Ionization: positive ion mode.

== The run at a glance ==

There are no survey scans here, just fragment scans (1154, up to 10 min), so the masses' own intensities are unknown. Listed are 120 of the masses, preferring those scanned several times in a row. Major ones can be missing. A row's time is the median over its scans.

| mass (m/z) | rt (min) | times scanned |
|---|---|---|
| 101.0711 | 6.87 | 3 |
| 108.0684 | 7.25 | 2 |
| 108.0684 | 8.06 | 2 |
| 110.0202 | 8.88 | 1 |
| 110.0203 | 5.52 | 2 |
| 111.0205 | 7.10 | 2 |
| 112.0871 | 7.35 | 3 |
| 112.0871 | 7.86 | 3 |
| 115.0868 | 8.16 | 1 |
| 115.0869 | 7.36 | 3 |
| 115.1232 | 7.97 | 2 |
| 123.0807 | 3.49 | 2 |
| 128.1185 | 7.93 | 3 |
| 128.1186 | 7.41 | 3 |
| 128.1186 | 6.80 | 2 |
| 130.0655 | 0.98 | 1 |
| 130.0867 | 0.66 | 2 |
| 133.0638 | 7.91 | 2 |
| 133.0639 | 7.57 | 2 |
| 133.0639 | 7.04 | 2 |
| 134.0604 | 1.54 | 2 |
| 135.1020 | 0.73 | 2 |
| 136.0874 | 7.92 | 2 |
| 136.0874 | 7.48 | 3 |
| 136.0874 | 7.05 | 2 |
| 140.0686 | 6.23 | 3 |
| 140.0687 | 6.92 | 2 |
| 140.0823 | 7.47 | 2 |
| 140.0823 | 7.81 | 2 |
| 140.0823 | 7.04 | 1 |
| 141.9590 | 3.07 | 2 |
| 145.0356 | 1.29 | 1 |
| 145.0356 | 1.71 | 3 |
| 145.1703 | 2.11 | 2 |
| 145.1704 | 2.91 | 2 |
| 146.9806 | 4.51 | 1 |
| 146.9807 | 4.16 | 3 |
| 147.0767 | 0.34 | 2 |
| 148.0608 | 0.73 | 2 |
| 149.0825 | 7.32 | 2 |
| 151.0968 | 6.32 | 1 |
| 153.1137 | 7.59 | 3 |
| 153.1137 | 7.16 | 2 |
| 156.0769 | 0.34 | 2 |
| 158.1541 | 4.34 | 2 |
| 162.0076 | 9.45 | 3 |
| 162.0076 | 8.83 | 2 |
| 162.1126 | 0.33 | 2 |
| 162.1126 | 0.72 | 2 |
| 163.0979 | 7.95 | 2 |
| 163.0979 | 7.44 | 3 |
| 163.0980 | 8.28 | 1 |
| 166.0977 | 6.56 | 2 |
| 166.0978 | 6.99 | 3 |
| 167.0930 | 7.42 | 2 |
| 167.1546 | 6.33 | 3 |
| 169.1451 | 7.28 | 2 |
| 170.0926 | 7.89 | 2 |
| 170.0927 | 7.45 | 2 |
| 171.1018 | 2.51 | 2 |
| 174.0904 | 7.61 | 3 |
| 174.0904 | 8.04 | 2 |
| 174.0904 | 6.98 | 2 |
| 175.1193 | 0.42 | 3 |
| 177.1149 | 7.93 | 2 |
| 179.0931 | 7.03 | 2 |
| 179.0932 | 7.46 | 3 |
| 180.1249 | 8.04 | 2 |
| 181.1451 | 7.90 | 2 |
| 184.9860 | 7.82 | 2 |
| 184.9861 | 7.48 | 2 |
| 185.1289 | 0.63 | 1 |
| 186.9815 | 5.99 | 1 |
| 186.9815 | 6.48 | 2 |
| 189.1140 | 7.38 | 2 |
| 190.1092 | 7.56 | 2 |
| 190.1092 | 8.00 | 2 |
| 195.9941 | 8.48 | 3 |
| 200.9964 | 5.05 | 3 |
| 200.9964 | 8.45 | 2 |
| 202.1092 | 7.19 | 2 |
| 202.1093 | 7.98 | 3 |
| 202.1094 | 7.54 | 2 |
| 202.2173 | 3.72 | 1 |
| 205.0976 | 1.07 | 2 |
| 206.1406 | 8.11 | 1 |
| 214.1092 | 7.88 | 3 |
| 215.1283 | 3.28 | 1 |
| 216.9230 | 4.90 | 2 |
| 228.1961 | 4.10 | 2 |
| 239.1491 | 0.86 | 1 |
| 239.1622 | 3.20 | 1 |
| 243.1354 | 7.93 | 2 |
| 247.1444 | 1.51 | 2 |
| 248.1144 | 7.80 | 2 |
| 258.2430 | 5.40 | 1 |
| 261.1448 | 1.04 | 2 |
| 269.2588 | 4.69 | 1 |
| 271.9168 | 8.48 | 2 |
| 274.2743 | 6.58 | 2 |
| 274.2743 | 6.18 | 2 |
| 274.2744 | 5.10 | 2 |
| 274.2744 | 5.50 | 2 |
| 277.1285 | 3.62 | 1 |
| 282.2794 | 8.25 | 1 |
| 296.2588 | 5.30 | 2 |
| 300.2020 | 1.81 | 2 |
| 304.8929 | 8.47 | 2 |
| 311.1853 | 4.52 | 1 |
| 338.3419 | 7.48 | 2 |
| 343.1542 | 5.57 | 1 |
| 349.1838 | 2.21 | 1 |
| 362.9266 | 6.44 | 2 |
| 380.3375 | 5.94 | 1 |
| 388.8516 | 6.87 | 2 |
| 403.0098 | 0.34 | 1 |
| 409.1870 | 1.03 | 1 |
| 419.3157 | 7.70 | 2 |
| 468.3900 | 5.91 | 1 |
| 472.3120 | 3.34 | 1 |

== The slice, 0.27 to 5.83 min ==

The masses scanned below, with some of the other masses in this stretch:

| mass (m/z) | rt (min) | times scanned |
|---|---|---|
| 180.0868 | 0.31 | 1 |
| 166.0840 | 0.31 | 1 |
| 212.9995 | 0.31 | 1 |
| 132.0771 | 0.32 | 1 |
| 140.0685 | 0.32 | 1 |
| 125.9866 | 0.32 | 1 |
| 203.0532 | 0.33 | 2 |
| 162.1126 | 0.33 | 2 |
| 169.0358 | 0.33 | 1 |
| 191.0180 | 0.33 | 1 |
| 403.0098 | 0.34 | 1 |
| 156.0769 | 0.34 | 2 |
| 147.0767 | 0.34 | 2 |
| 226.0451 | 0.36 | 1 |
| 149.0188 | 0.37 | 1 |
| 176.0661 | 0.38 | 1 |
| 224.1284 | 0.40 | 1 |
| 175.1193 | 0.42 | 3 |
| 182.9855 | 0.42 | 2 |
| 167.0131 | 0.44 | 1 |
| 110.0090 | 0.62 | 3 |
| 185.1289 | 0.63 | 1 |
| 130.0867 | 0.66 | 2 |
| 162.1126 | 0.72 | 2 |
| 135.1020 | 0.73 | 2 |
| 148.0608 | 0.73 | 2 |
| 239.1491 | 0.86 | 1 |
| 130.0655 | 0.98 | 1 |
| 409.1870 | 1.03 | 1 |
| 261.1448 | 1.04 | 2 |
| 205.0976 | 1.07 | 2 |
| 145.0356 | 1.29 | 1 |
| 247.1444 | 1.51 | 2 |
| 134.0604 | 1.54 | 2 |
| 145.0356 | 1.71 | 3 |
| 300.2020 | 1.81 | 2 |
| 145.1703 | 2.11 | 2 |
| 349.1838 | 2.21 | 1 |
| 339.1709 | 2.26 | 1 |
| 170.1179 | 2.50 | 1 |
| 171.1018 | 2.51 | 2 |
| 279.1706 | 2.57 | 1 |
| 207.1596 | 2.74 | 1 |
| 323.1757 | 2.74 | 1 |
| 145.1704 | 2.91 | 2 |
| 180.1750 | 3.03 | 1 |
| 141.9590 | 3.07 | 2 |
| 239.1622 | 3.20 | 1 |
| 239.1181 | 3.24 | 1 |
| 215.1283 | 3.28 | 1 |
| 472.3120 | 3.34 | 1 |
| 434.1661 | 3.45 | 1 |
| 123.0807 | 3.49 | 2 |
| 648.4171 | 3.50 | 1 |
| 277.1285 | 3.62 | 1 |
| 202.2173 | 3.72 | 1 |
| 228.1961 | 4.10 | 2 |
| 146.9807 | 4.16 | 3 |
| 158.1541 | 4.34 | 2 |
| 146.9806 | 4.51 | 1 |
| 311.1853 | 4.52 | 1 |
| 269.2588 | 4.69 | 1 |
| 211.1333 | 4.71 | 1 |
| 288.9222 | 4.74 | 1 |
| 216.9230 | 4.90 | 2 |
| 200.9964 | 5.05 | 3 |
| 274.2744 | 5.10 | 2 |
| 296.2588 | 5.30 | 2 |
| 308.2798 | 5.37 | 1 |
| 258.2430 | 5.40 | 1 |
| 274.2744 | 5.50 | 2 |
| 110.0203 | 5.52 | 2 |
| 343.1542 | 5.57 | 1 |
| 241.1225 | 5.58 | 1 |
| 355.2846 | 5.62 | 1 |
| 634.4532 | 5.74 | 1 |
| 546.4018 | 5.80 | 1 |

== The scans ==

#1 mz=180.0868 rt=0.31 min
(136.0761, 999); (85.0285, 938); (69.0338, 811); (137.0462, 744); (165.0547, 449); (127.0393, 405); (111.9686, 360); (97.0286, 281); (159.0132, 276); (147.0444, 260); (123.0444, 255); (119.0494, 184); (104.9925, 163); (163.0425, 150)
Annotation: Ion formula probably C6H14NO5+. A better scan would help confirm this. Much of the strong signal is not assigned to this ion.

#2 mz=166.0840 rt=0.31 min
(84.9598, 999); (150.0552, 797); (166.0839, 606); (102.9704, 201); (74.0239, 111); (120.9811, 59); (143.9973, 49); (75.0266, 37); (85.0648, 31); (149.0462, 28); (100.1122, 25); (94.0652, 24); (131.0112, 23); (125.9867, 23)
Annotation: Ion formula C7H13NNaO2+; adduct and structure open. Another ion of the same compound would help confirm this. Much of the strong signal is not assigned to this ion.

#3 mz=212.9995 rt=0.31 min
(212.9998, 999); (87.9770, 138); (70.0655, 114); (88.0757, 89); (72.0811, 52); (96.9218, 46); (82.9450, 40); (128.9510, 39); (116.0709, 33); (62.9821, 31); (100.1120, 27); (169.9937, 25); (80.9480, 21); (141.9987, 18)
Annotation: Likely inorganic or metal-containing ion. A better scan would help confirm this.

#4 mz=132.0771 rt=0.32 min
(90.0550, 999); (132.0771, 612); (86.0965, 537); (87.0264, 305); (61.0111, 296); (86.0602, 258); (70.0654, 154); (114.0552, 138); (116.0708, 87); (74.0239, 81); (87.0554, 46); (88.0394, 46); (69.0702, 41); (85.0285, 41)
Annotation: [M+H]+ of C4H9N3O2; best candidate, uncertain: Creatine, CN(CC(=O)O)C(=N)N.

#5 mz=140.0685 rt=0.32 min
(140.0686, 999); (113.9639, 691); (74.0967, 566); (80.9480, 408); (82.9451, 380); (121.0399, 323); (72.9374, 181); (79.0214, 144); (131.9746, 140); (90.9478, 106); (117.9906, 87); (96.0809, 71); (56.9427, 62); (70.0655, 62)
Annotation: Likely inorganic or metal-containing ion. A better scan would help confirm this.

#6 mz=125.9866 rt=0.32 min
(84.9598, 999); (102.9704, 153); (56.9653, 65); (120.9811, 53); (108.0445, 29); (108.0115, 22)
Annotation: Reads as calcium adduct ion (CaC3H4NO2+).

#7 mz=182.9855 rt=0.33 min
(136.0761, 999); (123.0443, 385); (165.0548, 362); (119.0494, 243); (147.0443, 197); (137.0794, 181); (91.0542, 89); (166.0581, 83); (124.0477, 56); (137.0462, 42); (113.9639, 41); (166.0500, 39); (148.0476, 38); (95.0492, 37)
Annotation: Reads as iron adduct ion (FeC5H7N2O2+). A better scan would help confirm this.

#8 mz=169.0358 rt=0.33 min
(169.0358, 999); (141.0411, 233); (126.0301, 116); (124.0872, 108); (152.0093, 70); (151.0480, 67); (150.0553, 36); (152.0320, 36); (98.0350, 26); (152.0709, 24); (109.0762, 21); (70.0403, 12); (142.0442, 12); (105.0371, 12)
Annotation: Likely Uric acid, O=c1[nH]c(=O)c2[nH]c(O)nc2[nH]1 (C5H4N4O3, [M+H]+).
Fragment ions:
98.0350 = C3H4N3O+
126.0301 = C4H4N3O2+
141.0411 = C4H5N4O2+
169.0358 = C5H5N4O3+ (precursor)
Structure candidates for C5H4N4O3 [M+H]+, most likely first:
Uric acid, O=c1[nH]c(=O)c2[nH]c(O)nc2[nH]1, p=77%
2,4-dihydro-1H-pyrazolo[4,3-d]pyrimidine-3,5,7-trione, O=c1[nH]c(=O)c2[nH][nH]c(=O)c2[nH]1, p=5%
something else, p=18%

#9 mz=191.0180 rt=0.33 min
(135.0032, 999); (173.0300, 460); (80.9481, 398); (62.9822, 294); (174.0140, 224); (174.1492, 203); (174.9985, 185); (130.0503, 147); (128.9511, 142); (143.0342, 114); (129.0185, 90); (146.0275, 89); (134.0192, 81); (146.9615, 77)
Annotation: Appears at about the same time as scan 8, and together they fit one molecule, C5H4N4O3, as [M+H]+ there and [M+Na]+ here. That would make the ion C5H4N4NaO3+.

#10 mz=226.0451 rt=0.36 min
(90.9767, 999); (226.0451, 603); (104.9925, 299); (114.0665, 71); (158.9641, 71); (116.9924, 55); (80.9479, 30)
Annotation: Likely inorganic or metal-containing ion.

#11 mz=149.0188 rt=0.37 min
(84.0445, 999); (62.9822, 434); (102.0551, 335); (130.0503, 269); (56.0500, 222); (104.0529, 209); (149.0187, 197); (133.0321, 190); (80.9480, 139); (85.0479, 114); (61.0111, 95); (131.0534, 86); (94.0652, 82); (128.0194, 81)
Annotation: Formula: undetermined. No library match.

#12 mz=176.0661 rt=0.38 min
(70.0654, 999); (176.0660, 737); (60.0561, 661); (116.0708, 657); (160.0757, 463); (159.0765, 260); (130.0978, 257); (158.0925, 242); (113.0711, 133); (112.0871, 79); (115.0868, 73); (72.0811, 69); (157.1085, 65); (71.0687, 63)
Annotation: Ion formula probably C5H10N3O4+. A better scan would help confirm this.

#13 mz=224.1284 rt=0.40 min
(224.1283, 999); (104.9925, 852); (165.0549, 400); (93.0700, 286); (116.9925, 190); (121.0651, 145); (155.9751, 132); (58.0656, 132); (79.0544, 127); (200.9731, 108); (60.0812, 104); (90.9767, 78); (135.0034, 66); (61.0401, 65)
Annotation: Ion formula probably C12H18NO3+.

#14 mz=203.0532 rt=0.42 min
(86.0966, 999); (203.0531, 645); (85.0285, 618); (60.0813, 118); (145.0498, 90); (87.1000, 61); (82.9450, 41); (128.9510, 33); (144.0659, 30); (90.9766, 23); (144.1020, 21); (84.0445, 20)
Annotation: Low-mass fragments fit 85.0285 C4H5O2+. Often a marker: 85.0285 (the acylcarnitine marker); isomers are possible. Formula: undetermined. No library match.

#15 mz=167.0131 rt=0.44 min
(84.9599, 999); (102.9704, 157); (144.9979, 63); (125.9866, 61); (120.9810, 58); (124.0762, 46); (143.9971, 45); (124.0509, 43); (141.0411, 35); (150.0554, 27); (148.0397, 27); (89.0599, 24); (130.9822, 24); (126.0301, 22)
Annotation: Likely inorganic or metal-containing ion.

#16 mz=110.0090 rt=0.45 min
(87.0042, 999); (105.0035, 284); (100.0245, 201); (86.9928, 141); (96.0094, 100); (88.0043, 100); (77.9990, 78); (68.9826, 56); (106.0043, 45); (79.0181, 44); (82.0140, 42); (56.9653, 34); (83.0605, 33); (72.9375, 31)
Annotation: Reads as magnesium adduct ion (MgC3H4NO2+).

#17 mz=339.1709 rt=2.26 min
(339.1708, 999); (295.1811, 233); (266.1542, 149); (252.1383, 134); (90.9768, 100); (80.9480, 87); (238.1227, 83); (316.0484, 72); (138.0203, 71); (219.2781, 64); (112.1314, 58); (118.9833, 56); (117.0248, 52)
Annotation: Likely formula C20H22N2O3 ([M+H]+, ion C20H23N2O3+).
Fragment ions:
238.1227 = C16H16NO+
252.1383 = C17H18NO+
266.1542 = C18H20NO+
295.1811 = C19H23N2O+
339.1708 = C20H23N2O3+ (precursor)

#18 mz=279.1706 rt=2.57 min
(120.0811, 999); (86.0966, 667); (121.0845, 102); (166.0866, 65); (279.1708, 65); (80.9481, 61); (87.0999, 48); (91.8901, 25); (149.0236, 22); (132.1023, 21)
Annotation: [M+H]+, C15H22N2O3, NC(Cc1ccccc1)C(=O)NC(CC(C)C)C(=O)O, H-Phe-Leu-OH [level 2] Could also be Phenylalanylisoleucine (CCC(C)C(NC(=O)C(N)Cc1ccccc1)C(=O)O).
Fragment ions:
86.0966 = C5H12N+
120.0811 = C8H10N+
132.1023 = C6H14NO2+
279.1708 = C15H23N2O3+ (precursor)

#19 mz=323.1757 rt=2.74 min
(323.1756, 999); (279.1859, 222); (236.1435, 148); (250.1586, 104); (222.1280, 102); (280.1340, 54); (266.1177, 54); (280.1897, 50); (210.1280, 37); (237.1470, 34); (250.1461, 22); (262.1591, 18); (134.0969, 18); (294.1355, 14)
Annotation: [M+H]+ of C20H22N2O2; best candidate, uncertain: Apovincaminic acid, CCC12C=C(C(=O)O)n3c4c(c5ccccc53)CCN(CCC1)C42. Class: Eburnan-type alkaloids.
Fragment ions:
134.0969 = C9H12N+
210.1280 = C15H16N+
222.1280 = C16H16N+
236.1435 = C17H18N+
250.1586 = C18H20N+
262.1591 = C19H20N+
266.1177 = C17H16NO2+
279.1859 = C19H23N2+
280.1340 = C18H18NO2+
323.1756 = C20H23N2O2+ (precursor)
Structure candidates for C20H22N2O2 [M+H]+, most likely first:
Apovincaminic acid, CCC12C=C(C(=O)O)n3c4c(c5ccccc53)CCN(CCC1)C42, p=53%
CCC12CC3C(=O)OC1CCN1CCc4c(n3c3ccccc43)C12, p=4%
something else, p=43%

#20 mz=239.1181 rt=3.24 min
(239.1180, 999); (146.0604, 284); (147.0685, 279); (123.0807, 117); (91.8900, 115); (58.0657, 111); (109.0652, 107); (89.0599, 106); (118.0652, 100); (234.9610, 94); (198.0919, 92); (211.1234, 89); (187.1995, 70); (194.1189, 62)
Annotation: Ion formula C15H15N2O+; adduct and structure open.
Fragment ions:
58.0657 = C3H8N+
109.0652 = C7H9O+
118.0652 = C8H8N+
123.0807 = C8H11O+
146.0604 = C9H8NO+
147.0685 = C9H9NO+•
198.0919 = C13H12NO+
211.1234 = C14H15N2+
239.1180 = C15H15N2O+ (precursor)

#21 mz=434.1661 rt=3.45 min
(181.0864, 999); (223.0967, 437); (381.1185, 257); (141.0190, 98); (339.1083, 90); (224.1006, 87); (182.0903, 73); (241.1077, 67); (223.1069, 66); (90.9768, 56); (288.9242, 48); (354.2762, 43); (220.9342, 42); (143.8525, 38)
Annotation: Likely formula C18H24O11 ([M+NH4]+, ion C18H28NO11+).
Fragment ions:
141.0190 = C6H5O4+
181.0864 = C10H13O3+
223.0967 = C12H15O4+
241.1077 = C12H17O5+
339.1083 = C16H19O8+
381.1185 = C18H21O9+

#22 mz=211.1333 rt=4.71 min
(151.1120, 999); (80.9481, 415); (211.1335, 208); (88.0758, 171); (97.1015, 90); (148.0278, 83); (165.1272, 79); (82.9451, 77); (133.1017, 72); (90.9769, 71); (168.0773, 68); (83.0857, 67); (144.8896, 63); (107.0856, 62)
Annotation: Ion formula C12H19O3+; adduct and structure open.
Fragment ions:
83.0857 = C6H11+
97.1015 = C7H13+
107.0856 = C8H11+
133.1017 = C10H13+
151.1120 = C10H15O+
165.1272 = C11H17O+
211.1335 = C12H19O3+ (precursor)

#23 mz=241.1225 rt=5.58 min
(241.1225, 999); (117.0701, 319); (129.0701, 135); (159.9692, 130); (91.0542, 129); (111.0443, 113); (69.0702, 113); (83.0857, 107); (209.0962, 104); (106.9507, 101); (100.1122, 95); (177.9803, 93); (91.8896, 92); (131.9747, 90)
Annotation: Ion formula C16H17O2+; adduct and structure open.
Fragment ions:
69.0702 = C5H9+
83.0857 = C6H11+
91.0542 = C7H7+
111.0443 = C6H7O2+
117.0701 = C9H9+
129.0701 = C10H9+
209.0962 = C15H13O+
241.1225 = C16H17O2+ (precursor)

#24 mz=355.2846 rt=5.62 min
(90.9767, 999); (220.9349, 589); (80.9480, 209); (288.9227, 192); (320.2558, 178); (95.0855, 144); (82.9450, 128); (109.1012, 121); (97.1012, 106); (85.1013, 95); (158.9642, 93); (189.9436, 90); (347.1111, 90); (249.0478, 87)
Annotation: Ion formula probably C21H39O4+. This spectrum alone may not be enough to confirm it. Much of the strong signal is not assigned to this ion.

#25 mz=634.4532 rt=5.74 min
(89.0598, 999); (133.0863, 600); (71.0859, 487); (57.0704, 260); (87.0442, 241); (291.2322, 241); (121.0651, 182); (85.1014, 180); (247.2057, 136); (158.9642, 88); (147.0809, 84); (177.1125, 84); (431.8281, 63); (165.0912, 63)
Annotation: C33H60O10, [M+NH4]+: Nonoxynol-9 or an isomer (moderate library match). CCCCCCCCCc1ccc(OCCOCCOCCOCCOCCOCCOCCOCCOCCO)cc1.
Fragment ions:
57.0704 = C4H9+
71.0859 = C5H11+
85.1014 = C6H13+
87.0442 = C4H7O2+
89.0598 = C4H9O2+
121.0651 = C8H9O+
133.0863 = C6H13O3+
147.0809 = C10H11O+
165.0912 = C10H13O2+
177.1125 = C8H17O4+
247.2057 = C17H27O+
291.2322 = C19H31O2+

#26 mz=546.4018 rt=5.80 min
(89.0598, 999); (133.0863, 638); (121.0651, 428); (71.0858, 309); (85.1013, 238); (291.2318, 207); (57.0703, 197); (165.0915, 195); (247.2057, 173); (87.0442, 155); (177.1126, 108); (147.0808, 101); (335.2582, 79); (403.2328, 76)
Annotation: Level 3: related to the [M+NH4]+ ion of Nonoxynol-9, CCCCCCCCCc1ccc(OCCOCCOCCOCCOCCOCCOCCOCCOCCO)cc1, with -C4H8O2 (-88.0524 Da). Likely C29H52O8, observed as [M+NH4]+. The link is tentative.
Fragment ions:
57.0703 = C4H9+
71.0858 = C5H11+
85.1013 = C6H13+
87.0442 = C4H7O2+
121.0651 = C8H9O+
147.0808 = C10H11O+
165.0915 = C10H13O2+
247.2057 = C17H27O+
291.2318 = C19H31O2+
403.2328 = C20H35O8+

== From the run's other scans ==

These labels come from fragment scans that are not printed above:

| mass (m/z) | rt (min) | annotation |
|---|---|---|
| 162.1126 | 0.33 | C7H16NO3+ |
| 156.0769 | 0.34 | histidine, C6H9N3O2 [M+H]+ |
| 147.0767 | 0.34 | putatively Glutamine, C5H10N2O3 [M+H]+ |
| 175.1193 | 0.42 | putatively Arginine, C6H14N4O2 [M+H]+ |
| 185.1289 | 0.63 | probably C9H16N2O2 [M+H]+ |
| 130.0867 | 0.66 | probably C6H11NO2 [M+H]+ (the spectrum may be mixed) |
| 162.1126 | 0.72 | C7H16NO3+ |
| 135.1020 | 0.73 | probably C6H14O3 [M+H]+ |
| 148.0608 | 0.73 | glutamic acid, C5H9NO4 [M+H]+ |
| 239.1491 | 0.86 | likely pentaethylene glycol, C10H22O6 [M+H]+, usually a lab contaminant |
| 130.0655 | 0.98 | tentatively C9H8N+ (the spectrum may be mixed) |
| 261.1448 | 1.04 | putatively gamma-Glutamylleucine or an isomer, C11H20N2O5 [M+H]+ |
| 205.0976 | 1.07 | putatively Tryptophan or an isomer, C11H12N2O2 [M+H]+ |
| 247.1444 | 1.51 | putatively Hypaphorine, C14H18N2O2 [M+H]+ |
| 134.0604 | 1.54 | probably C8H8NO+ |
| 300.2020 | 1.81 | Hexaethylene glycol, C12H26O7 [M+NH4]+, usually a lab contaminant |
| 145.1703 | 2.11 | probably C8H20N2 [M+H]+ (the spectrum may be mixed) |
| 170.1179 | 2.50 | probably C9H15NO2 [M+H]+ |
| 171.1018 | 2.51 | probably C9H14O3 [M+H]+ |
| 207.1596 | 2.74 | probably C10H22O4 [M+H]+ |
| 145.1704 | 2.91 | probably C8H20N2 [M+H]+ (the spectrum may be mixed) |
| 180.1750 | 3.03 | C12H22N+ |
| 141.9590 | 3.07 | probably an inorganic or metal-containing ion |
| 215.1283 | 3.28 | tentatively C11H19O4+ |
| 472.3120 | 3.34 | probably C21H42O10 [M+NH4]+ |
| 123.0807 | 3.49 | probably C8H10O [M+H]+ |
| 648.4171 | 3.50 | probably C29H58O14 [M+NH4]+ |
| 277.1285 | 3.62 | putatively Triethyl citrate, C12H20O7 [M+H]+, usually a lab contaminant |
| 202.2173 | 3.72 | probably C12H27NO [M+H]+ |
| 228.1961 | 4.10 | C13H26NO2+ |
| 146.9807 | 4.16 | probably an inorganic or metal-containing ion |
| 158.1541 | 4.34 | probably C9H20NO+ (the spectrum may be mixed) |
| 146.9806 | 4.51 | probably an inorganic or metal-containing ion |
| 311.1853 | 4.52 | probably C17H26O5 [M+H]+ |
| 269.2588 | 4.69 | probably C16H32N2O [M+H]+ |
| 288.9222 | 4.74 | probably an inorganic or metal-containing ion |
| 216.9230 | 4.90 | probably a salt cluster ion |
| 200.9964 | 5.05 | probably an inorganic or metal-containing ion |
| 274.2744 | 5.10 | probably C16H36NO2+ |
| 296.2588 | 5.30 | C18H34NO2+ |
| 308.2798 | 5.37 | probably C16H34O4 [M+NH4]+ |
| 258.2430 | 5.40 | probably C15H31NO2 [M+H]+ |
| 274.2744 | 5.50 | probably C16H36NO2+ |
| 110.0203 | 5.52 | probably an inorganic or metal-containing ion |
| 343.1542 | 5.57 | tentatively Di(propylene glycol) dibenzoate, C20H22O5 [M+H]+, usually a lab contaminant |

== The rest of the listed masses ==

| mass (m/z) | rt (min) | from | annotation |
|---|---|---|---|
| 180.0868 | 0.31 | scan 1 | tentatively C6H14NO5+ (the spectrum may be mixed) |
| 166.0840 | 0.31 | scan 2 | probably C7H13NNaO2+ (the spectrum may be mixed) |
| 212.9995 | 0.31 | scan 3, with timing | probably [M+2Na-H]+ of the molecule that gives 169.0358 (likely Uric acid) |
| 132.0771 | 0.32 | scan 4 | tentatively Creatine, C4H9N3O2 [M+H]+ |
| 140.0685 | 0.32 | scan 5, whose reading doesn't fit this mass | no label |
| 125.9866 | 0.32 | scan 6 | probably a calcium adduct ion |
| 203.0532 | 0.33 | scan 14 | no label |
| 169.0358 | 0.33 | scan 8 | likely Uric acid, C5H4N4O3 [M+H]+ |
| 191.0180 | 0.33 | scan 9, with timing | probably [M+Na]+ of the molecule that gives 169.0358 (likely Uric acid) |
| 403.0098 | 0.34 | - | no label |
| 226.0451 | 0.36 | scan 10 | probably an inorganic or metal-containing ion |
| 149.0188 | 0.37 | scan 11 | no label |
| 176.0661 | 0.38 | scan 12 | tentatively C5H10N3O4+ |
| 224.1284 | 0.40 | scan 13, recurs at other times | tentatively C12H18NO3+ (perhaps background, or a peak's tail) |
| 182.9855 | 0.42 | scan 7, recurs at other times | probably an iron adduct ion (perhaps background, or a peak's tail) |
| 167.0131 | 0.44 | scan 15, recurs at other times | probably an inorganic or metal-containing ion (perhaps background, or a peak's tail) |
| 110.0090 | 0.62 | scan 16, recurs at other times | probably a magnesium adduct ion (perhaps background, or a peak's tail) |
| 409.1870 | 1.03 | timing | probably [2M+H]+ of the molecule that gives 205.0976 (putatively Tryptophan or an isomer) |
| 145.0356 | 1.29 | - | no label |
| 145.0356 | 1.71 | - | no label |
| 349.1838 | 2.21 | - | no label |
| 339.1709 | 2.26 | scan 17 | probably C20H22N2O3 [M+H]+ |
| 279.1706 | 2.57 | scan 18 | putatively H-Phe-Leu-OH or an isomer, C15H22N2O3 [M+H]+ |
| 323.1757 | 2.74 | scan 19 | tentatively Apovincaminic acid, C20H22N2O2 [M+H]+ |
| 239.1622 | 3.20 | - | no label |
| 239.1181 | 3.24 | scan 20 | C15H15N2O+ |
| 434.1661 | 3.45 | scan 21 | probably C18H24O11 [M+NH4]+ |
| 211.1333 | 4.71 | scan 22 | C12H19O3+ |
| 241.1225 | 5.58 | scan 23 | C16H17O2+ |
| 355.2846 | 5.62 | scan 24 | tentatively C21H39O4+ (the spectrum may be mixed) |
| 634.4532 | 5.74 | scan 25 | tentatively Nonoxynol-9 or an isomer, C33H60O10 [M+NH4]+, usually a lab contaminant |
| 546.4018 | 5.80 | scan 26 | probably C29H52O8 [M+NH4]+, in a PEG-type series, so probably a contaminant |

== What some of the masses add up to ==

- At 0.33 min, 3 masses probably come from one molecule, likely Uric acid (C5H4N4O3): 169.0358 [M+H]+, 191.0180 [M+Na]+ and 212.9995 [M+2Na-H]+.
- At 1.07 min, 2 masses probably come from one molecule, putatively Tryptophan or an isomer (C11H12N2O2): 205.0976 [M+H]+ and 409.1870 [2M+H]+.